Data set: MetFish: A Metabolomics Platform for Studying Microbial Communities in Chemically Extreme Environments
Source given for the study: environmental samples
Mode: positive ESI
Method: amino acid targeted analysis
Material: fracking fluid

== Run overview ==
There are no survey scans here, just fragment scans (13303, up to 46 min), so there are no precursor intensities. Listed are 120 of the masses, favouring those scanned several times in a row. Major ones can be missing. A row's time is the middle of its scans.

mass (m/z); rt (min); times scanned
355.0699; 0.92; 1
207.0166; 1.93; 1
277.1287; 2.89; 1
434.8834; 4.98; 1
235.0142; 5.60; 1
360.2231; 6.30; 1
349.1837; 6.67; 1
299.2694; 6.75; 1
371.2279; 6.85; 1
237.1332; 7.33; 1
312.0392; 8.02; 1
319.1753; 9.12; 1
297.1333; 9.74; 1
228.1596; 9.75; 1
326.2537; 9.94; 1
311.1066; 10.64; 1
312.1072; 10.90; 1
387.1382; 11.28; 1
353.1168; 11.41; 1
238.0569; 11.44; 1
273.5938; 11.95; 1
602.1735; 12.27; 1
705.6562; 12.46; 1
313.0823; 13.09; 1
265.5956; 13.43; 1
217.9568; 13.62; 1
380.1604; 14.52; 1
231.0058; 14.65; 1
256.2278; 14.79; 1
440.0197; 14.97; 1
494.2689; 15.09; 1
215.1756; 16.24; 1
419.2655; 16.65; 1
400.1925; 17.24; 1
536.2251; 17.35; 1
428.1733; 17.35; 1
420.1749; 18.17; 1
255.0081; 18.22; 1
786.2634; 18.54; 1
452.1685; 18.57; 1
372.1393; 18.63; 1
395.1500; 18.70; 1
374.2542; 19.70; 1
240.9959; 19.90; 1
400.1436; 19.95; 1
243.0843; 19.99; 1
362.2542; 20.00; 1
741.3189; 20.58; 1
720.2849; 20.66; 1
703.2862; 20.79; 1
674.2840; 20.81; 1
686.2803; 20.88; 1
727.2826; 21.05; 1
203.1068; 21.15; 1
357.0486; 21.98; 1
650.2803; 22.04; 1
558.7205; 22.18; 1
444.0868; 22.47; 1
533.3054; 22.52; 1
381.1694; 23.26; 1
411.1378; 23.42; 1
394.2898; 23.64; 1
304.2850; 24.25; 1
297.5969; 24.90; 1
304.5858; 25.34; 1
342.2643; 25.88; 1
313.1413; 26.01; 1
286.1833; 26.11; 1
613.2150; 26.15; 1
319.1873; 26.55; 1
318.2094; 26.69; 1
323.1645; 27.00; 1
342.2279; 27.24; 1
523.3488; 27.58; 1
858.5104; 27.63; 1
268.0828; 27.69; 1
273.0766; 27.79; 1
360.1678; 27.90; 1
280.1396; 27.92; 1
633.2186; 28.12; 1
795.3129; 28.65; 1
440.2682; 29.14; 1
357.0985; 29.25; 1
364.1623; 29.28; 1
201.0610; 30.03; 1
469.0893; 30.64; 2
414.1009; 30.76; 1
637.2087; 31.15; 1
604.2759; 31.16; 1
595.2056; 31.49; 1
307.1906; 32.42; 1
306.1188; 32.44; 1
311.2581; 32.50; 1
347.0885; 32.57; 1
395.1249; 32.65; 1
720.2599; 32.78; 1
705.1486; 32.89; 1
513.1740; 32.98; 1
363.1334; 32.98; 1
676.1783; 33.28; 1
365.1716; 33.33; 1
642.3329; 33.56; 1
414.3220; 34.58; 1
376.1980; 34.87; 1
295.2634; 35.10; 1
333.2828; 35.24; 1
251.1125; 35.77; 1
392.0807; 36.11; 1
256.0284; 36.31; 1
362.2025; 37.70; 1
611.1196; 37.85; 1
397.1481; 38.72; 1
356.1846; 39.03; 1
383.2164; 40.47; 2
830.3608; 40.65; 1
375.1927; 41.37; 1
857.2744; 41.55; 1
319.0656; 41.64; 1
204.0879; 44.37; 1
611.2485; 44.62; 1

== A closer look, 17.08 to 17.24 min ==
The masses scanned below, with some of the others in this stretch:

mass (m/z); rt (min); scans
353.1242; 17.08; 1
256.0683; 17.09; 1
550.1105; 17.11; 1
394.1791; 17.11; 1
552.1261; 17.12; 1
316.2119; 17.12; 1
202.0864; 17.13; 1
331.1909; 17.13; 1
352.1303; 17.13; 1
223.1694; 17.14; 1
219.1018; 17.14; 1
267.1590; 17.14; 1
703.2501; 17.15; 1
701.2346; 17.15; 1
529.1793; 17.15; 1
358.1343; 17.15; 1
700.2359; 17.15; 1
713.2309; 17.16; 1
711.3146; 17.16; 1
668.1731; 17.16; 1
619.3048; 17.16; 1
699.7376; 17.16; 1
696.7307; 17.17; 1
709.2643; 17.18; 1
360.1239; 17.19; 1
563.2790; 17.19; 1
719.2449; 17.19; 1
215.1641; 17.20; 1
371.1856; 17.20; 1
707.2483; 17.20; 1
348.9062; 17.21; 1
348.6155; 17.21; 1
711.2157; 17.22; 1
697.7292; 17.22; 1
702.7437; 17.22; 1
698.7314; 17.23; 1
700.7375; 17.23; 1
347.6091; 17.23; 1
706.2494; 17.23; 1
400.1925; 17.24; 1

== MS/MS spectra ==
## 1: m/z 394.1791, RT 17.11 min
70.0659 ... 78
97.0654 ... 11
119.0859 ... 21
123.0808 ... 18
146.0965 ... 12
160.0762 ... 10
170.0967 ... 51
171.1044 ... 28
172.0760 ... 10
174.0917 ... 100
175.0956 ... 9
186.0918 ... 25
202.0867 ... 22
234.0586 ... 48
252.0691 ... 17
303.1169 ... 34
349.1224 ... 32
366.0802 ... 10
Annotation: Likely formula C19H27N3O4S ([M+H]+, ion C19H28N3O4S+). This scan alone may not settle the call. Estimated probability 0.76.
Assigned peaks:
  m/z 70.0659 C4H8N+
  m/z 97.0654 C6H9O+
  m/z 119.0859 C9H11+
  m/z 123.0808 C8H11O+
  m/z 146.0965 C10H12N+
  m/z 160.0762 C10H10NO+
  m/z 172.0760 C11H10NO+
  m/z 186.0918 C12H12NO+
  m/z 202.0867 C12H12NO2+
  m/z 234.0586 C12H12NO2S+
  m/z 252.0691 C12H14NO3S+
  m/z 303.1169 C16H19N2O2S+ (loss of C3H9NO2)
  m/z 349.1224 C17H21N2O4S+ (loss of C2H7N)

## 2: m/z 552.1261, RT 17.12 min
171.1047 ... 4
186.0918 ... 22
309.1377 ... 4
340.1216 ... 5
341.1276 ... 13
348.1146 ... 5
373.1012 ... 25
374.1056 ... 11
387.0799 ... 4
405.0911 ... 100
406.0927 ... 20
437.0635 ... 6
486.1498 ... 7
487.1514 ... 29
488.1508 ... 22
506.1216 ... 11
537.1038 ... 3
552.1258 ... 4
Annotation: Candidate ion formulas, none certain: C27H26N3O6S2+, score 0.31. Losses from the precursor: CH2O2 to 506.1216.

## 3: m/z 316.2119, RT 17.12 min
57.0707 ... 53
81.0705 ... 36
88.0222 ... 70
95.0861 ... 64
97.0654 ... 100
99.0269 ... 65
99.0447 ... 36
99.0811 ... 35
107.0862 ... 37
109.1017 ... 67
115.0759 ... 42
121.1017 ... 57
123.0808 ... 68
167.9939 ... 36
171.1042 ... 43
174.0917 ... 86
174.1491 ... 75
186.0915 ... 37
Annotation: The ion is C16H30NO5+. Estimated probability 0.97.
Assigned peaks:
  m/z 57.0707 C4H9+
  m/z 81.0705 C6H9+
  m/z 95.0861 C7H11+
  m/z 97.0654 C6H9O+
  m/z 99.0447 C5H7O2+
  m/z 99.0811 C6H11O+
  m/z 107.0862 C8H11+
  m/z 109.1017 C8H13+
  m/z 115.0759 C6H11O2+
  m/z 121.1017 C9H13+
  m/z 123.0808 C8H11O+
  m/z 174.1491 C9H20NO2+

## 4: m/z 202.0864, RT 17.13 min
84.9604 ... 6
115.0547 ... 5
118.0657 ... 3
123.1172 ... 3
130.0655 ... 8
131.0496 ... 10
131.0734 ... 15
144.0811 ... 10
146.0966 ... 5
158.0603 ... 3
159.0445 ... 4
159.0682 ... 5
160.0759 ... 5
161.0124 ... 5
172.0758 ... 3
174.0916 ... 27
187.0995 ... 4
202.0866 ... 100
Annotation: The ion is C12H12NO2+. Estimated probability 0.99.
Assigned peaks:
  m/z 115.0547 C9H7+ (loss of C3H5NO2)
  m/z 118.0657 C8H8N+ (loss of C4H4O2)
  m/z 130.0655 C9H8N+ (loss of C3H4O2)
  m/z 131.0496 C9H7O+ (loss of C3H5NO)
  m/z 131.0734 C9H9N+•
  m/z 144.0811 C10H10N+ (loss of C2H2O2)
  m/z 146.0966 C10H12N+ (loss of C2O2)
  m/z 158.0603 C10H8NO+ (loss of C2H4O)
  m/z 159.0445 C10H7O2+ (loss of C2H5N)
  m/z 159.0682 C10H9NO+•
  m/z 160.0759 C10H10NO+ (loss of C2H2O)
  m/z 172.0758 C11H10NO+ (loss of CH2O)
  m/z 202.0866 C12H12NO2+ precursor

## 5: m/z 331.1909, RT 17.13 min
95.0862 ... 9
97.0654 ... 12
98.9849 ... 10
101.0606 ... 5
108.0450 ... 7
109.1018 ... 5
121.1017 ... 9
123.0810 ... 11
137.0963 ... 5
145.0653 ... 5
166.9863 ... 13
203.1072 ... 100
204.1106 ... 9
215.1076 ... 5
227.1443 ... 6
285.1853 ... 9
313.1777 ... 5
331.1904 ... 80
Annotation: [M+H]+ of C20H26O4; probably 15-Hydroxy-7-oxodehydroabietic acid, CC(C)(O)c1ccc2c(c1)C(=O)CC1C(C)(C(=O)O)CCCC21C or a near isomer. Estimated probability 0.72.
Candidates for C20H26O4 [M+H]+, with the chance of each:
  15-Hydroxy-7-oxodehydroabietic acid, CC(C)(O)c1ccc2c(c1)C(=O)CC1C(C)(C(=O)O)CCCC21C 50%
  CC(C(=O)O)c1ccc2c(c1)CCC1C(C)(C(=O)O)CCCC21C 4%
  CCc1c(C(=O)O)ccc2c1CCC1C(C)(C(=O)O)CCCC21C 3%
  not listed 43%
Assigned peaks:
  m/z 95.0862 C7H11+
  m/z 97.0654 C6H9O+
  m/z 101.0606 C5H9O2+
  m/z 109.1018 C8H13+
  m/z 121.1017 C9H13+
  m/z 123.0810 C8H11O+
  m/z 137.0963 C9H13O+
  m/z 145.0653 C10H9O+
  m/z 203.1072 C13H15O2+
  m/z 215.1076 C14H15O2+
  m/z 227.1443 C16H19O+
  m/z 285.1853 C19H25O2+ (loss of CH2O2)
  m/z 331.1904 C20H27O4+ precursor

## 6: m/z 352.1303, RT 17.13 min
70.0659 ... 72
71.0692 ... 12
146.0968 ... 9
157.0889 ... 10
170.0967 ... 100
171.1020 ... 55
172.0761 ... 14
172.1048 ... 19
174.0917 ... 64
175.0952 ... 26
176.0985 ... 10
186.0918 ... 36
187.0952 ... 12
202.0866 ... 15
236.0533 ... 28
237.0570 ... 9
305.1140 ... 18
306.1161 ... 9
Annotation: Low-mass fragments fit 146.0968 C10H12N+, 70.0659 C4H8N+.

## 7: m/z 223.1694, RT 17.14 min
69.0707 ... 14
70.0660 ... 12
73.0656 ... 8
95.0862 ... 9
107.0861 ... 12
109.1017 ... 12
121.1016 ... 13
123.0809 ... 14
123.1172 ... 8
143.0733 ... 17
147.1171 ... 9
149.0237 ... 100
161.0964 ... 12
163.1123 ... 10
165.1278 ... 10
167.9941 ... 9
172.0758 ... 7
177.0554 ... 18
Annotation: Low-mass fragments fit 147.1171 C11H15+, 123.1172 C9H15+, 123.0809 C8H11O+, 121.1016 C9H13+, 109.1017 C8H13+, 107.0861 C8H11+, 95.0862 C7H11+, 73.0656 C4H9O+, 69.0707 C5H9+.

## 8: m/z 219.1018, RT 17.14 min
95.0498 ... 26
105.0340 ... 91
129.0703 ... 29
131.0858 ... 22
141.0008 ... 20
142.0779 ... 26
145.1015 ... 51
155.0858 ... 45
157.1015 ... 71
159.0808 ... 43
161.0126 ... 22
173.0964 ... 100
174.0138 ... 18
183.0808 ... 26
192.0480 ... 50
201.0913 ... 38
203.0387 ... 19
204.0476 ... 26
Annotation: The ion is C13H15O3+. Estimated probability 0.99.
Assigned peaks:
  m/z 95.0498 C6H7O+
  m/z 105.0340 C7H5O+
  m/z 129.0703 C10H9+ (loss of C3H6O3)
  m/z 131.0858 C10H11+ (loss of C3H4O3)
  m/z 142.0779 C11H10+•
  m/z 145.1015 C11H13+ (loss of C2H2O3)
  m/z 155.0858 C12H11+ (loss of CH2O2 + H2O)
  m/z 157.1015 C12H13+ (loss of CH2O3)
  m/z 159.0808 C11H11O+ (loss of C2H4O2)
  m/z 173.0964 C12H13O+ (loss of CH2O2)
  m/z 183.0808 C13H11O+ (loss of 2 H2O)
  m/z 201.0913 C13H13O2+ (loss of H2O)

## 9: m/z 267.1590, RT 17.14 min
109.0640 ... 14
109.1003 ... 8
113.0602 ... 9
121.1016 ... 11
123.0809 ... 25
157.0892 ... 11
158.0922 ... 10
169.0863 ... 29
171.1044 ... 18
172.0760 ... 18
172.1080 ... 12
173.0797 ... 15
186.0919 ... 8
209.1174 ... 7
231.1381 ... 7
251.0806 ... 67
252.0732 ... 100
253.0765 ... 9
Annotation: Losses from the precursor: C6H10O4 to 121.1016. Low-mass fragments fit 123.0809 C8H11O+, 121.1016 C9H13+, 113.0602 C6H9O2+.

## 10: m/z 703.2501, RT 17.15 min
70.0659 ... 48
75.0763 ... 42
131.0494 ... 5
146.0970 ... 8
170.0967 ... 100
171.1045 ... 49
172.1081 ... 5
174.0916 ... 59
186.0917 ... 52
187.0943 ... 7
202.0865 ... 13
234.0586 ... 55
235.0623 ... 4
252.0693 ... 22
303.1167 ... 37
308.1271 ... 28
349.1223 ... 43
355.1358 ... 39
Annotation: Low-mass fragments fit 146.0970 C10H12N+, 70.0659 C4H8N+.

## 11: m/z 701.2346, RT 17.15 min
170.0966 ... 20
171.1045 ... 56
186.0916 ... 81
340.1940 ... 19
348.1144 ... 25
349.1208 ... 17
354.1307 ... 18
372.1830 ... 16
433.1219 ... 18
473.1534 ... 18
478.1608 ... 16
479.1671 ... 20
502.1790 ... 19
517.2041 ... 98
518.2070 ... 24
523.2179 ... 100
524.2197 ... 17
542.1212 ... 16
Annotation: Candidate ion formulas, none certain: C37H37N2O12+, score 0.19.

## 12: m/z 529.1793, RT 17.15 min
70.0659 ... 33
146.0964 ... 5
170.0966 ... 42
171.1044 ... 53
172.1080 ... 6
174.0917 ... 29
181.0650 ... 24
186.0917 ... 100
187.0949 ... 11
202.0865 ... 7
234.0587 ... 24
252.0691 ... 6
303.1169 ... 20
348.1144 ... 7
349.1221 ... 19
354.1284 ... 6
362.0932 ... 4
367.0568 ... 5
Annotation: Low-mass fragments fit 70.0659 C4H8N+.

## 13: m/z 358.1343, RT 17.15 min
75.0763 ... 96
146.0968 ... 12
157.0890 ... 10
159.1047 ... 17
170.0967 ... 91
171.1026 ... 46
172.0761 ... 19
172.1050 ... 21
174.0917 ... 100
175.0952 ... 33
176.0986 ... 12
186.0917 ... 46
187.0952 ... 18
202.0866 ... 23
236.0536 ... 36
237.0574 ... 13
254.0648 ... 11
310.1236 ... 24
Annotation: Low-mass fragments fit 146.0968 C10H12N+.

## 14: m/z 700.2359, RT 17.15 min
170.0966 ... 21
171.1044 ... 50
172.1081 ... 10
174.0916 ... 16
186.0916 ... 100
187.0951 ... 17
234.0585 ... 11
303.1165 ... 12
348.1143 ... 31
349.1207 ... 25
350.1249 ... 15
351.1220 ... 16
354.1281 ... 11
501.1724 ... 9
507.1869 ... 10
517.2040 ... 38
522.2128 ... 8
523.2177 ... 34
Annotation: Candidate ion formulas, none certain: C33H38N3O14+, score 0.10.

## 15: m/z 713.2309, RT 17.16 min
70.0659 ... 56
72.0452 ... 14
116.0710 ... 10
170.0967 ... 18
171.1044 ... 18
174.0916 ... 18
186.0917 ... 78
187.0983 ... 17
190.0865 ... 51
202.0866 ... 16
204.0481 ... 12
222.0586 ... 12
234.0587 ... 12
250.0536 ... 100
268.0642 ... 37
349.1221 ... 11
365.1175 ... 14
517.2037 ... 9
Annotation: Low-mass fragments fit 116.0710 C5H10NO2+, 72.0452 C3H6NO+, 70.0659 C4H8N+.

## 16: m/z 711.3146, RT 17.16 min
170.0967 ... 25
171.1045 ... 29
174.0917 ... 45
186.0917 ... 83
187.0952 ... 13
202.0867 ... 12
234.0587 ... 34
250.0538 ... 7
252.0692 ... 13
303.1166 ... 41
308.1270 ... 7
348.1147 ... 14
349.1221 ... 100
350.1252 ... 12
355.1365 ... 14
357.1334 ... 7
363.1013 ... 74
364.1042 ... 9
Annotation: No confident match or formula.

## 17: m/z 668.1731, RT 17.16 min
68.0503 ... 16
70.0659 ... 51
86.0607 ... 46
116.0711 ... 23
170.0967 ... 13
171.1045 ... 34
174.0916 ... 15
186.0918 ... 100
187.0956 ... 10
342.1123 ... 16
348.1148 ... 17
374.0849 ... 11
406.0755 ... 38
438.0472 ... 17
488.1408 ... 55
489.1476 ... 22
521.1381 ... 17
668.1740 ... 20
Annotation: Candidate ion formulas, none certain: C31H30N3O14+, score 0.19. Low-mass fragments fit 116.0711 C5H10NO2+, 86.0607 C4H8NO+, 70.0659 C4H8N+, 68.0503 C4H6N+.

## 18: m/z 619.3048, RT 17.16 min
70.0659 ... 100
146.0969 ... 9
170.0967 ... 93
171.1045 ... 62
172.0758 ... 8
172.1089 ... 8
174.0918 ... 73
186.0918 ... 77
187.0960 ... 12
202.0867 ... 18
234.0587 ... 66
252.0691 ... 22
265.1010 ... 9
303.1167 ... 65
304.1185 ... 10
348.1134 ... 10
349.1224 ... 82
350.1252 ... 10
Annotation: Low-mass fragments fit 146.0969 C10H12N+, 70.0659 C4H8N+.

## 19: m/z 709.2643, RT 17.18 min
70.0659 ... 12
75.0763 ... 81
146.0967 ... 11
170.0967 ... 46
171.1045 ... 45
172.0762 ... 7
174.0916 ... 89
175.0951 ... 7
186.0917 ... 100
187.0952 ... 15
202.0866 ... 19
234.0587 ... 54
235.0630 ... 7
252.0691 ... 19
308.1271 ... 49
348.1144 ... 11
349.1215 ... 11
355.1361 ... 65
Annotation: Possibly a dimer of the ion at 355.1361. Low-mass fragments fit 146.0967 C10H12N+, 70.0659 C4H8N+.

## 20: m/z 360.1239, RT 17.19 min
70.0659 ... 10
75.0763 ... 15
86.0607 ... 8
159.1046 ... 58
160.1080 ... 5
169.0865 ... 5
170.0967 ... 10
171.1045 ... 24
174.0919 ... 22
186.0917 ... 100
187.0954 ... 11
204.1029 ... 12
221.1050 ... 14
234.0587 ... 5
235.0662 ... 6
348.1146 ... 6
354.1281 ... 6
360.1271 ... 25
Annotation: Low-mass fragments fit 86.0607 C4H8NO+, 70.0659 C4H8N+.

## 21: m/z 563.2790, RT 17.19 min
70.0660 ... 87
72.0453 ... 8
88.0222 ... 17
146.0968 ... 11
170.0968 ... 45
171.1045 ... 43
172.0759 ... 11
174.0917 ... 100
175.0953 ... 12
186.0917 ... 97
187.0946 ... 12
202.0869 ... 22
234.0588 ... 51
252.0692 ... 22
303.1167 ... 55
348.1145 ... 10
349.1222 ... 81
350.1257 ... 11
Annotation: Candidate ion formulas, none certain: C29H43N2O7S+, score 0.30. Low-mass fragments fit 146.0968 C10H12N+, 72.0453 C3H6NO+, 70.0660 C4H8N+.

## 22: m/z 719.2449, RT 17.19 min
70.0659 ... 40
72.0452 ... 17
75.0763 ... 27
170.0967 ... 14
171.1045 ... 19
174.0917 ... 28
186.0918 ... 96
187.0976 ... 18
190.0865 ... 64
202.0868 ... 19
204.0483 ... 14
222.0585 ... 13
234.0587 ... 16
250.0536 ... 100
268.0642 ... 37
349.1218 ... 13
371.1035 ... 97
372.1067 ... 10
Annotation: Low-mass fragments fit 72.0452 C3H6NO+, 70.0659 C4H8N+.

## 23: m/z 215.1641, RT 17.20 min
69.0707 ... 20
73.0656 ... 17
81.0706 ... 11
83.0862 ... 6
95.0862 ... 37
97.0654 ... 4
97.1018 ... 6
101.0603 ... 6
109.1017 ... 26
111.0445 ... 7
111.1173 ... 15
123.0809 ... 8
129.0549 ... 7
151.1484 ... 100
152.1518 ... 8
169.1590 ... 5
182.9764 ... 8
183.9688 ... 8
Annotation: Likely formula C12H22O3 ([M+H]+, ion C12H23O3+). Estimated probability 0.97.
Assigned peaks:
  m/z 69.0707 C5H9+
  m/z 73.0656 C4H9O+
  m/z 81.0706 C6H9+
  m/z 83.0862 C6H11+
  m/z 95.0862 C7H11+
  m/z 97.1018 C7H13+
  m/z 101.0603 C5H9O2+
  m/z 109.1017 C8H13+
  m/z 111.0445 C6H7O2+
  m/z 111.1173 C8H15+
  m/z 129.0549 C6H9O3+ (loss of C6H14)
  m/z 151.1484 C11H19+ (loss of CH2O2 + H2O)
  m/z 169.1590 C11H21O+ (loss of CH2O2)

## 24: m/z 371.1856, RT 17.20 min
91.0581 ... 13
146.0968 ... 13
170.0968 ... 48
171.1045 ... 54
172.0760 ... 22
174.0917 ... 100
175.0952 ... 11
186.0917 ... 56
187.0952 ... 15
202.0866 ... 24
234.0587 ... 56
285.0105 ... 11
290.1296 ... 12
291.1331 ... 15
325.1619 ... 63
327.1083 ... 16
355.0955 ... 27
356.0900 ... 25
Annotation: Low-mass fragments fit 146.0968 C10H12N+.

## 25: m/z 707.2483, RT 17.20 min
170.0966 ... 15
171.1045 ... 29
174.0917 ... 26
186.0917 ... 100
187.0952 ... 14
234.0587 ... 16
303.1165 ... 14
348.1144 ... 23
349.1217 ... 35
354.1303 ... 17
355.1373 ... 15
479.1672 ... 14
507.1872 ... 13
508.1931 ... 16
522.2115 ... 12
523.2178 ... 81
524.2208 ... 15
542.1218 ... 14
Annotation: Ion formula probably C38H39N6O4S2+. This ion alone may not settle the call. Estimated probability 0.55.
Assigned peaks:
  m/z 186.0917 C12H12NO+
  m/z 234.0587 C12H12NO2S+
  m/z 349.1217 C21H13N6+
  m/z 508.1931 C35H26NO3+
  m/z 522.2115 C33H32NO3S+

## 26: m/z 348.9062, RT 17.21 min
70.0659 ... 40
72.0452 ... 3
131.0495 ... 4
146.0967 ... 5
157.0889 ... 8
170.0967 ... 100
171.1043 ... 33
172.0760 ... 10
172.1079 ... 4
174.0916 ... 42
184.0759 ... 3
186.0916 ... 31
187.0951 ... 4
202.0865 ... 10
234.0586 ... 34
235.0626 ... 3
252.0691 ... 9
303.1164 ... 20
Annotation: Low-mass fragments fit 146.0967 C10H12N+, 70.0659 C4H8N+.

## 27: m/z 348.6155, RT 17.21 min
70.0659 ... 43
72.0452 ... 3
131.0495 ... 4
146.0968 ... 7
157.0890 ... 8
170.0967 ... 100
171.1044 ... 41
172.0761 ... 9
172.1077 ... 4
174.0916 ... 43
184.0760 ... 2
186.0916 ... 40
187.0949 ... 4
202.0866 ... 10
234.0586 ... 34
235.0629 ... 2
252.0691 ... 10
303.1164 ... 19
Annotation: Low-mass fragments fit 146.0968 C10H12N+, 70.0659 C4H8N+.

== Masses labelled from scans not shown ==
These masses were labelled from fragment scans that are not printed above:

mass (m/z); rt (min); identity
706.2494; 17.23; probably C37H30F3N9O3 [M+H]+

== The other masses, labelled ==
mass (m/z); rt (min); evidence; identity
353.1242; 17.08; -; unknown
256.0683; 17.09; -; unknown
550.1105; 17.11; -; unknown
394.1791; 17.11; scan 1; probably C19H27N3O4S [M+H]+
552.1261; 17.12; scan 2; unknown
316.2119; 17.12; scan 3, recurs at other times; C16H30NO5+ (perhaps background, or a peak's tail)
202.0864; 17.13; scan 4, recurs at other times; C12H12NO2+ (perhaps background, or a peak's tail)
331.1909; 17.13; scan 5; likely 15-Hydroxy-7-oxodehydroabietic acid or an isomer, C20H26O4 [M+H]+
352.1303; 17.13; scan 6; unknown
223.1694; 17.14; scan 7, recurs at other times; unknown (perhaps background, or a peak's tail)
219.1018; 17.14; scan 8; C13H15O3+
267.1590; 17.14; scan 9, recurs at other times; unknown (perhaps background, or a peak's tail)
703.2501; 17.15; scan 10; unknown
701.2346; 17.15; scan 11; unknown
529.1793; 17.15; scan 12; unknown
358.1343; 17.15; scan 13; unknown
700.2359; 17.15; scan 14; unknown
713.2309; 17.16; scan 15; unknown
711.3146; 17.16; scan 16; unknown
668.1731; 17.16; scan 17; unknown
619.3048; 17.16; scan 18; unknown
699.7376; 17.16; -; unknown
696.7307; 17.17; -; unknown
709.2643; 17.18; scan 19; unknown
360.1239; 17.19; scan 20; unknown
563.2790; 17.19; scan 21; unknown
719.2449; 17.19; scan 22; unknown
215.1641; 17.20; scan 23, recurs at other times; probably C12H22O3 [M+H]+ (perhaps background, or a peak's tail)
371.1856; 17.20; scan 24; unknown
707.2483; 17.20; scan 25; tentatively C38H39N6O4S2+
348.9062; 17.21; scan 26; unknown
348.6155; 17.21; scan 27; unknown
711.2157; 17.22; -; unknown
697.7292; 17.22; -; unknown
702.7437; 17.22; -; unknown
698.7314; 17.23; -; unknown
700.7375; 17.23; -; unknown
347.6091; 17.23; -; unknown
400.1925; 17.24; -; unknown